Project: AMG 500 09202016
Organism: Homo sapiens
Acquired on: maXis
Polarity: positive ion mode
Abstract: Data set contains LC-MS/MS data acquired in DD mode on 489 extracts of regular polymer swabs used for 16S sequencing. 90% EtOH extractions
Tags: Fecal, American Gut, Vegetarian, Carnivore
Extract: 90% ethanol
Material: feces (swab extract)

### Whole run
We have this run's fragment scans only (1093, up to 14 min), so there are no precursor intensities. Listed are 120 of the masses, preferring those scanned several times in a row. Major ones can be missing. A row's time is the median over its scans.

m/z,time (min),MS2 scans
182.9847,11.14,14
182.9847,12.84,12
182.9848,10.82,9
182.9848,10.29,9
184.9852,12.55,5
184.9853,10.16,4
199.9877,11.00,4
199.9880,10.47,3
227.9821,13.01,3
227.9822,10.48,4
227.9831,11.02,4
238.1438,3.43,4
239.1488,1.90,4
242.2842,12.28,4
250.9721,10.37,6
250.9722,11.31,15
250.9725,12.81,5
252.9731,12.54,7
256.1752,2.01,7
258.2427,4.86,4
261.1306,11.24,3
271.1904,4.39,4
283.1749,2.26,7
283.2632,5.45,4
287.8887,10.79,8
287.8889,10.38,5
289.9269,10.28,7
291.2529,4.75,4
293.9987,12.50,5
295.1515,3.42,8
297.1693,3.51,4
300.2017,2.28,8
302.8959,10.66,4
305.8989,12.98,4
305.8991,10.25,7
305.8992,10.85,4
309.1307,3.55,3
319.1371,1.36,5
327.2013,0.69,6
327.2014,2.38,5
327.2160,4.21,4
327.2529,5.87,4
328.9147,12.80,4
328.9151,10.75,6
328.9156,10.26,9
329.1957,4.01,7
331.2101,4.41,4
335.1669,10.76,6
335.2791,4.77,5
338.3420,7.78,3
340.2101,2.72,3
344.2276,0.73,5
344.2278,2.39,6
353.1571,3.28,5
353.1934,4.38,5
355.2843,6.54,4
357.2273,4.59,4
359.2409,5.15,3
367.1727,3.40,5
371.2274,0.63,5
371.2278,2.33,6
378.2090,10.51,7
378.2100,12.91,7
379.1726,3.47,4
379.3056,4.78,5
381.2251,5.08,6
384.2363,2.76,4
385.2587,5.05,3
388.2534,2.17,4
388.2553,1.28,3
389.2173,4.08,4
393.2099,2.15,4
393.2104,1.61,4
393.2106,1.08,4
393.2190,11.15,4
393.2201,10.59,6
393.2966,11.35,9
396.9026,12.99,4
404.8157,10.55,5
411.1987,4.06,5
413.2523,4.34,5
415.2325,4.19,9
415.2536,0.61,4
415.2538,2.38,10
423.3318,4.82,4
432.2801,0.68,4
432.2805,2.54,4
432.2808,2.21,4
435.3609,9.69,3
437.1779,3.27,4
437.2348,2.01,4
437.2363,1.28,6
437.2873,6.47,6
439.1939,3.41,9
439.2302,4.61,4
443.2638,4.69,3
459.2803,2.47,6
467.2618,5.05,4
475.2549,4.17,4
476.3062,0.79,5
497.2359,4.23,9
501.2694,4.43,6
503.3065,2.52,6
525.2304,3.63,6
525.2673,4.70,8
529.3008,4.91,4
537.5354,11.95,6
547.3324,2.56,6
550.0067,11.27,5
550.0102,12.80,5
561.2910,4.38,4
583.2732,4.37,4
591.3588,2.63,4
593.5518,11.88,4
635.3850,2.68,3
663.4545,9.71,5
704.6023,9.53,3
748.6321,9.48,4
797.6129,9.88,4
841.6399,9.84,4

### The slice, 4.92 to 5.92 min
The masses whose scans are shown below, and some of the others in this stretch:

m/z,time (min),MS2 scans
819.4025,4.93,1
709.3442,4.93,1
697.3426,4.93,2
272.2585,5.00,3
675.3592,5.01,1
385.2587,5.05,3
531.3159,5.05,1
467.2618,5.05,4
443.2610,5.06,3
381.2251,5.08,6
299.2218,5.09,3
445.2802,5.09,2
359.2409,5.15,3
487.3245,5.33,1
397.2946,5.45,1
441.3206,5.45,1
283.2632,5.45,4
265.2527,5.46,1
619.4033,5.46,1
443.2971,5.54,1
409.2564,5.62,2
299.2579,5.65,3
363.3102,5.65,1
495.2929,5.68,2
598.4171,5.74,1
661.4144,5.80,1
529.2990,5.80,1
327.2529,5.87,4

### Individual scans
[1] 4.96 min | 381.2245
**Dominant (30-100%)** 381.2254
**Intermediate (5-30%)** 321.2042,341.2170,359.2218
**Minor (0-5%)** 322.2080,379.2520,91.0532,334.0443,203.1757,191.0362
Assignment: Precursor loses C2H4O2 to 321.2042. Best ion formula, uncertain: C19H34NaO6+.

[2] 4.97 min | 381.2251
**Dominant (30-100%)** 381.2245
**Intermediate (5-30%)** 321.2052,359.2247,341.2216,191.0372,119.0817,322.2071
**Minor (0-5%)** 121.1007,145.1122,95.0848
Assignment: Precursor loses C2H4O2 to 321.2052. Assigned product ions: 121.1007 C9H13+, 95.0848 C7H11+. Best ion formula, uncertain: C19H34NaO6+.

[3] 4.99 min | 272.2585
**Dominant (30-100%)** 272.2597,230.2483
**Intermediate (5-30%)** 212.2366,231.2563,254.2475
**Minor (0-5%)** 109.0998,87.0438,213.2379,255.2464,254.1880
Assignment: Precursor loses C2H2O to 230.2483, C2H4O2 to 212.2366. The ion is C16H34NO2+. A better scan would help confirm this. Confidence 0.95.

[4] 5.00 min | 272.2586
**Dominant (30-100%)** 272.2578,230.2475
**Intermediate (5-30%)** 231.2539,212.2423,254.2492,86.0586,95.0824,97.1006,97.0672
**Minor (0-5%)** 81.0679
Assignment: Precursor loses C2H2O to 230.2475. The ion is C16H34NO2+. A better scan would help confirm this. Confidence 0.95.

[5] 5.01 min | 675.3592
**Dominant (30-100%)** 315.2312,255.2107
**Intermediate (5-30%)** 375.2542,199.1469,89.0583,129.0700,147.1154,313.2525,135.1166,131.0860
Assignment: By mass alone: 135.1166 C10H15+, 131.0860 C10H11+, 129.0700 C10H9+.

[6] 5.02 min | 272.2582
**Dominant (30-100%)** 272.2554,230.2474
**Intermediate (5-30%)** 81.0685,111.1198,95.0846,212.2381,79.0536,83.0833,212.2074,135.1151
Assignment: Precursor loses C2H2O to 230.2474. Candidate ion formulas, none certain: C16H34NO2+, score 0.24.

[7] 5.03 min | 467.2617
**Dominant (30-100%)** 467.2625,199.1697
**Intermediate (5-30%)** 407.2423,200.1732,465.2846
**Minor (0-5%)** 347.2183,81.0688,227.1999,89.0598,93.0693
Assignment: Fragment formulas: 347.2183 C19H32NaO4+, 227.1999 C14H27O2+, 199.1697 C12H23O2+, 81.0688 C6H9+. C23H40NaO8+; most likely C23H40O8 as [M+Na]+. No structure assigned. Confidence 0.84.

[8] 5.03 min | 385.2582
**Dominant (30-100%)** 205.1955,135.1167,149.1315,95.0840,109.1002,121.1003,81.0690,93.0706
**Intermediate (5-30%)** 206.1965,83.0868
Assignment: Precursor loses C6H12O6 to 205.1955. Peaks explained: 205.1955 C15H25+, 149.1315 C11H17+, 135.1167 C10H15+, 109.1002 C8H13+. C21H37O6+; most likely C21H36O6 as [M+H]+. No structure assigned. Confidence 0.83.

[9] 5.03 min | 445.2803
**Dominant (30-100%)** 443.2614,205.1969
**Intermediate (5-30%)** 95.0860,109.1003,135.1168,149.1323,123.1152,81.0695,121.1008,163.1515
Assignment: Comes out with scan 7, and the two masses fit one molecule, C23H40O8, as [M+Na]+ there and [M+H]+ here. So this ion is probably C23H41O8+.

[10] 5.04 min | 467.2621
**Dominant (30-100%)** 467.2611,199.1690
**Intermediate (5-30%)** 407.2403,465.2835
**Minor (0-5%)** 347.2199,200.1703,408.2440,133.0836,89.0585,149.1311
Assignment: Precursor loses C2H4O2 to 407.2403. C23H40NaO8+; most likely C23H40O8 as [M+Na]+. No structure assigned. Confidence 0.86.

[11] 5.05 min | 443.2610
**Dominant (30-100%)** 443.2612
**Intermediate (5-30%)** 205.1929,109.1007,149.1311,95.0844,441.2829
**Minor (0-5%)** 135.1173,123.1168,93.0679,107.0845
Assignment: Best ion formula, uncertain: C23H39O8+. A better scan would help confirm this. Confidence 0.69.
Ranked candidates for C23H38O8 [M+H]+: Cochliobolin E, CC(=O)OCC1C2C(COC3OC(CO)C(O)C(O)C3O)=C(C)C1(C)CCC2C(C)C, p=0.13; something else, p=0.87

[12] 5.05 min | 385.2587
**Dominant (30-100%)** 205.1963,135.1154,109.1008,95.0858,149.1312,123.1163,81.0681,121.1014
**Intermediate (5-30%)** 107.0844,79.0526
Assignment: Precursor loses C6H12O6 to 205.1963. The ion is C21H37O6+. A better scan would help confirm this.

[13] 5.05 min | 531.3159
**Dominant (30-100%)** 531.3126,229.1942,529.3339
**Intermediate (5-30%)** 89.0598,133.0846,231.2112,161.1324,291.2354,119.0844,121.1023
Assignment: The ion is C27H47O10+. A better scan would help confirm this.

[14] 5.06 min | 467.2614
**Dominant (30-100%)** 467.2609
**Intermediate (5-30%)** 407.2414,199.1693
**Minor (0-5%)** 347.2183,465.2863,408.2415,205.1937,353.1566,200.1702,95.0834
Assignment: Precursor loses C2H4O2 to 407.2414. Peaks explained: 353.1566 C16H26NaO7+, 347.2183 C19H32NaO4+, 199.1693 C12H23O2+. C23H40NaO8+; most likely C23H40O8 as [M+Na]+. No structure assigned. Confidence 0.85.

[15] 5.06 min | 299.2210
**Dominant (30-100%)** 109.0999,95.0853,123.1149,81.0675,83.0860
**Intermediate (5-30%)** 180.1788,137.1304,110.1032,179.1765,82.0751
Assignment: Peaks explained: 95.0853 C7H11+, 83.0860 C6H11+. Best ion formula, uncertain: C17H31O4+.

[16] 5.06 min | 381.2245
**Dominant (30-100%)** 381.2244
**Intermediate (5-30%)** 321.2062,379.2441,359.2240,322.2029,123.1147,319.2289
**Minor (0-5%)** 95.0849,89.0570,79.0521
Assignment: Assigned ions: 321.2062 C19H29O4+, 95.0849 C7H11+. Best ion formula, uncertain: C19H34NaO6+.

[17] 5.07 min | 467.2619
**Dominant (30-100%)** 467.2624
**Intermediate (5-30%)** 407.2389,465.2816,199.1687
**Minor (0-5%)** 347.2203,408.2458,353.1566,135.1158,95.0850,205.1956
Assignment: Precursor loses C2H4O2 to 407.2389. Assigned ions: 407.2389 C21H36NaO6+, 353.1566 C16H26NaO7+, 205.1956 C15H25+, 199.1687 C12H23O2+, 135.1158 C10H15+, 95.0850 C7H11+. C23H40NaO8+; most likely C23H40O8 as [M+Na]+. No structure assigned. Confidence 0.84.

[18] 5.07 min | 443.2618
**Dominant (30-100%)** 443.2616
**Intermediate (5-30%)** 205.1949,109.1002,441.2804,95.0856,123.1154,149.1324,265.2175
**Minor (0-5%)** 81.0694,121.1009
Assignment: C23H39O8+; most likely C23H38O8 as [M+H]+. No structure assigned. A better scan would help confirm this. Confidence 0.70.
Ranked candidates for C23H38O8 [M+H]+: Cochliobolin E, CC(=O)OCC1C2C(COC3OC(CO)C(O)C(O)C3O)=C(C)C1(C)CCC2C(C)C, p=0.13; something else, p=0.87

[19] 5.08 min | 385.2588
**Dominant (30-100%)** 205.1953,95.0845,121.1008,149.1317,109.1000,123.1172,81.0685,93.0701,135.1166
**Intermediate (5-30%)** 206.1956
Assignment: Precursor loses C6H12O6 to 205.1953. Fragment formulas: 205.1953 C15H25+, 149.1317 C11H17+, 123.1172 C9H15+, 121.1008 C9H13+, 109.1000 C8H13+, 95.0845 C7H11+. C21H37O6+; most likely C21H36O6 as [M+H]+. No structure assigned. Confidence 0.83.

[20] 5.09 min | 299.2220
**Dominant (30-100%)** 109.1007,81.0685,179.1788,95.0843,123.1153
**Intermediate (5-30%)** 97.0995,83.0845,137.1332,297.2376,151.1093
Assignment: Best ion formula, uncertain: C17H31O4+. A better scan would help confirm this. Confidence 0.79.

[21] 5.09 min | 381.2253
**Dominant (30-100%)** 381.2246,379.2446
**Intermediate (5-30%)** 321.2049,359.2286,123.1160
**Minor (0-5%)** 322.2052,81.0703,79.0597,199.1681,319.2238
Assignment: Precursor loses C2H4O2 to 321.2049. The ion is C19H34NaO6+. A better scan would help confirm this.

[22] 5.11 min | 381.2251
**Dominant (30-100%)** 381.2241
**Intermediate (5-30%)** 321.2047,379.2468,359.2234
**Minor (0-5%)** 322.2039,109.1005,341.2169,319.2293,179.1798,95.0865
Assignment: Precursor loses C2H4O2 to 321.2047. Assigned ions: 179.1798 C13H23+, 109.1005 C8H13+. Best ion formula, uncertain: C19H34NaO6+. Confidence 0.60.

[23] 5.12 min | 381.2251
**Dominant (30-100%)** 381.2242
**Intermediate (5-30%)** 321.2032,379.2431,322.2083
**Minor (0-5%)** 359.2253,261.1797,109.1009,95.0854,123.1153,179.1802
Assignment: Precursor loses C2H4O2 to 321.2032. Best ion formula, uncertain: C19H34NaO6+. A better scan would help confirm this. Confidence 0.78.

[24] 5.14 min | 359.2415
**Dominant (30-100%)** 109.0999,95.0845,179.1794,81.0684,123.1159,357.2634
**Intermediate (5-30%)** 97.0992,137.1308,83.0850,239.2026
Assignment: Precursor loses C6H12O6 to 179.1794. Best ion formula, uncertain: C19H35O6+. This ion alone may not settle the call.

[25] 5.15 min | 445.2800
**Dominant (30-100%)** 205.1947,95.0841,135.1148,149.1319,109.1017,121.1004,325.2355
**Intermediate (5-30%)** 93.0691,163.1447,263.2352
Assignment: Appears at about the same time as scan 7, and together they fit one molecule, C23H40O8, as [M+Na]+ there and [M+H]+ here. The ion is then C23H41O8+.

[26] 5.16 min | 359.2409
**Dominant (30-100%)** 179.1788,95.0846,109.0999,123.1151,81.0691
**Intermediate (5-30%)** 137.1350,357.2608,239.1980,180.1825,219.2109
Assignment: Precursor loses C6H12O6 to 179.1788. By mass alone: 81.0691 C6H9+.

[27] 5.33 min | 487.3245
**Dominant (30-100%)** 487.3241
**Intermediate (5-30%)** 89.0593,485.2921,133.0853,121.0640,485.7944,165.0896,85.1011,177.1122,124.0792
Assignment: By mass alone: 89.0593 C4H9O2+, 85.1011 C6H13+. Commonly read as 89.0593 (polyethylene glycol unit), though other structures fit.

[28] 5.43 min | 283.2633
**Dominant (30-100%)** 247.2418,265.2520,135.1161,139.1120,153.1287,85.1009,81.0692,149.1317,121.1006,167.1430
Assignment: Assigned product ions: 265.2520 C18H33O+, 247.2418 C18H31+, 139.1120 C9H15O+, 135.1161 C10H15+, 85.1009 C6H13+, 81.0692 C6H9+. The ion is C18H35O2+. Confidence 1.00.

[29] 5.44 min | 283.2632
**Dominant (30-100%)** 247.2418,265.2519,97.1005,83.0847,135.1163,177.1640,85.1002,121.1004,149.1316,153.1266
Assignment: Fragments: 265.2519 C18H33O+, 247.2418 C18H31+, 97.1005 C7H13+, 83.0847 C6H11+. The ion is C18H35O2+. Confidence 1.00.

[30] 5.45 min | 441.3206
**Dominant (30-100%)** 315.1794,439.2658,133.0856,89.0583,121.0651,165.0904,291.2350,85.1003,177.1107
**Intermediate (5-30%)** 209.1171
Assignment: Peaks explained: 315.1794 C16H27O6+, 121.0651 C8H9O+. [M+H]+ of C25H44O6; a weak lead is CCCCCCC(C)(C)c1ccc(OCCOCCOCCOCCOCCO)cc1 or something close to it. Confidence 0.50.
Ranked candidates for C25H44O6 [M+H]+: CCCCCCC(C)(C)c1ccc(OCCOCCOCCOCCOCCO)cc1, p=0.21; CCCCCCCCCc1ccc(OCCOCCOCCOCCOCCO)cc1, p=0.12; something else, p=0.67

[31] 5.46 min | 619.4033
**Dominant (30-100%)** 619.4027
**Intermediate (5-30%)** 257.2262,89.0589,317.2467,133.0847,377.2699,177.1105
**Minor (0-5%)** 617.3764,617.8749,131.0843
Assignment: By mass alone: 89.0589 C4H9O2+. Commonly read as 89.0589 (polyethylene glycol unit), though other structures fit.

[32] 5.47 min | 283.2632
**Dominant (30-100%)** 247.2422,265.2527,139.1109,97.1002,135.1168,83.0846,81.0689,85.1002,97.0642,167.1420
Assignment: Fragment formulas: 265.2527 C18H33O+, 247.2422 C18H31+, 139.1109 C9H15O+, 135.1168 C10H15+, 97.1002 C7H13+, 83.0846 C6H11+. The ion is C18H35O2+. Confidence 1.00.

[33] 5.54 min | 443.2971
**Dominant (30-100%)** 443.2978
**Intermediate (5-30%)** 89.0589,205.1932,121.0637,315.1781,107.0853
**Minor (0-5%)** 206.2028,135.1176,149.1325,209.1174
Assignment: By mass alone: 149.1325 C11H17+, 135.1176 C10H15+, 107.0853 C8H11+, 89.0589 C4H9O2+. Commonly read as 89.0589 (polyethylene glycol unit), though other structures fit. Candidate ion formulas, none certain: C22H44NaO7+, score 0.09.

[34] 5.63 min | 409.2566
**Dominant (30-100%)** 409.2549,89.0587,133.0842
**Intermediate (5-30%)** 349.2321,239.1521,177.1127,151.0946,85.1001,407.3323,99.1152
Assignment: Best ion formula, uncertain: C21H38NaO6+. A better scan would help confirm this. Confidence 0.73.

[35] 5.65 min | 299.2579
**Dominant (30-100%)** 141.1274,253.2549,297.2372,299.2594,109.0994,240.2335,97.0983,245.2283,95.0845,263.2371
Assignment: Precursor loses 2 H2O to 263.2371. The ion is C18H35O3+. A better scan would help confirm this.

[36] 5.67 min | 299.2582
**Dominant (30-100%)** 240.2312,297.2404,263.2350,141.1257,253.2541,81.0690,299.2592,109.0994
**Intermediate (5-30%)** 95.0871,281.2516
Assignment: The ion is C18H35O3+. A better scan would help confirm this.

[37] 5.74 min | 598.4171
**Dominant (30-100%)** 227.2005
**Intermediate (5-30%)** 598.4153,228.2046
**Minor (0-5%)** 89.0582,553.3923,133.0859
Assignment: [M+NH4]+ of C29H56O11; a weak lead is CCCCCCCCCCCC(=O)OCCOCCOCCOCCOCCOCCOCCOCCC(=O)O or something close to it. Confidence 0.52.
Ranked candidates for C29H56O11 [M+NH4]+: CCCCCCCCCCCC(=O)OCCOCCOCCOCCOCCOCCOCCOCCC(=O)O, p=0.34; CCCCCCCCCCCC(=O)OCCOCCOCCOCCOCCOCCOCCOCC(=O)OC, p=0.11; something else, p=0.55

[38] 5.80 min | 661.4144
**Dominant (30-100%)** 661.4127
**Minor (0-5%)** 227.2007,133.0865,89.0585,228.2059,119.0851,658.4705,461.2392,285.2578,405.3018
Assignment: By mass alone: 133.0865 C6H13O3+, 119.0851 C9H11+. Commonly read as 133.0865 (polyethylene glycol unit), though other structures fit.

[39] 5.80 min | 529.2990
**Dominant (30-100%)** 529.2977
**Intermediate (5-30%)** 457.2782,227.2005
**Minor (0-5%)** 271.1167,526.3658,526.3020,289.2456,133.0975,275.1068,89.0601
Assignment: By mass alone: 89.0601 C4H9O2+.

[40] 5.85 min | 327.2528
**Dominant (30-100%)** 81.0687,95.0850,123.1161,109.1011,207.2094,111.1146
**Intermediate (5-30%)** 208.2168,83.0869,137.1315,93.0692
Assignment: Assigned ions: 123.1161 C9H15+, 95.0850 C7H11+, 81.0687 C6H9+. C19H35O4+; most likely C19H34O4 as [M+H]+. No structure assigned. Confidence 0.97.

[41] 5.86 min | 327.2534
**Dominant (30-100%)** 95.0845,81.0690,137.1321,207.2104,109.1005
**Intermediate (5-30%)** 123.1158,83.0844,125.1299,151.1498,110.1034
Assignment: Peaks explained: 207.2104 C15H27+, 137.1321 C10H17+, 95.0845 C7H11+, 81.0690 C6H9+. The ion is C19H35O4+. Confidence 0.96.

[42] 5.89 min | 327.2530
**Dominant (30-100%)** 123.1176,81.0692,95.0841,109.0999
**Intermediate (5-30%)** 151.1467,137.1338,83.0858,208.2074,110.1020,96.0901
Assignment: The ion is C19H35O4+. A better scan would help confirm this.

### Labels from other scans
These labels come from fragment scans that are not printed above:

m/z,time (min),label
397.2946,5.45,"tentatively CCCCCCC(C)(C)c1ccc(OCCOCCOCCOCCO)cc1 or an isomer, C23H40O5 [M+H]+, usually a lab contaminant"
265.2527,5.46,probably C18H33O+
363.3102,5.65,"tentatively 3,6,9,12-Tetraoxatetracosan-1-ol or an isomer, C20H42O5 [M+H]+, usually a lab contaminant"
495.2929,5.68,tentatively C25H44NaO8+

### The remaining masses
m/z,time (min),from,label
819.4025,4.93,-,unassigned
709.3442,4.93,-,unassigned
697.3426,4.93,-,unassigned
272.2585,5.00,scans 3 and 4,probably C16H34NO2+
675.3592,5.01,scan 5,unassigned
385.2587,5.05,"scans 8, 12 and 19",probably C21H36O6 [M+H]+
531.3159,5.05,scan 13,probably C27H47O10+
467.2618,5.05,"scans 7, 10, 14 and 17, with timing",probably [M+Na]+ of the molecule that gives 445.2802 (C23H40O8)
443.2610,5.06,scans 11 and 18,probably C23H38O8 [M+H]+
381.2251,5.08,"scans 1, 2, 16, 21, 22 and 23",tentatively C19H34NaO6+
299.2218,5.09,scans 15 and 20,tentatively C17H31O4+
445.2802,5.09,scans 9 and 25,probably C23H40O8 [M+H]+
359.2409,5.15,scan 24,tentatively C19H35O6+
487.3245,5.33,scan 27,unassigned
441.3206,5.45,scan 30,"tentatively CCCCCCC(C)(C)c1ccc(OCCOCCOCCOCCOCCO)cc1 or an isomer, C25H44O6 [M+H]+, usually a lab contaminant"
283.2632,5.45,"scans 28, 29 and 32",C18H35O2+
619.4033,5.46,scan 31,unassigned
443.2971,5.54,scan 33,unassigned
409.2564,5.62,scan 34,tentatively C21H38NaO6+
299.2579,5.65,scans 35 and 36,probably C18H35O3+
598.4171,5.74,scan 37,"tentatively CCCCCCCCCCCC(=O)OCCOCCOCCOCCOCCOCCOCCOCCC(=O)O or an isomer, C29H56O11 [M+NH4]+, usually a lab contaminant"
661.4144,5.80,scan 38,unassigned
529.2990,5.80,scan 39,unassigned
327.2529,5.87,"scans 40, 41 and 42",probably C19H34O4 [M+H]+

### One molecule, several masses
- At 5.09 min, 2 masses probably come from one molecule, C23H40O8: 445.2802 [M+H]+ and 467.2618 [M+Na]+.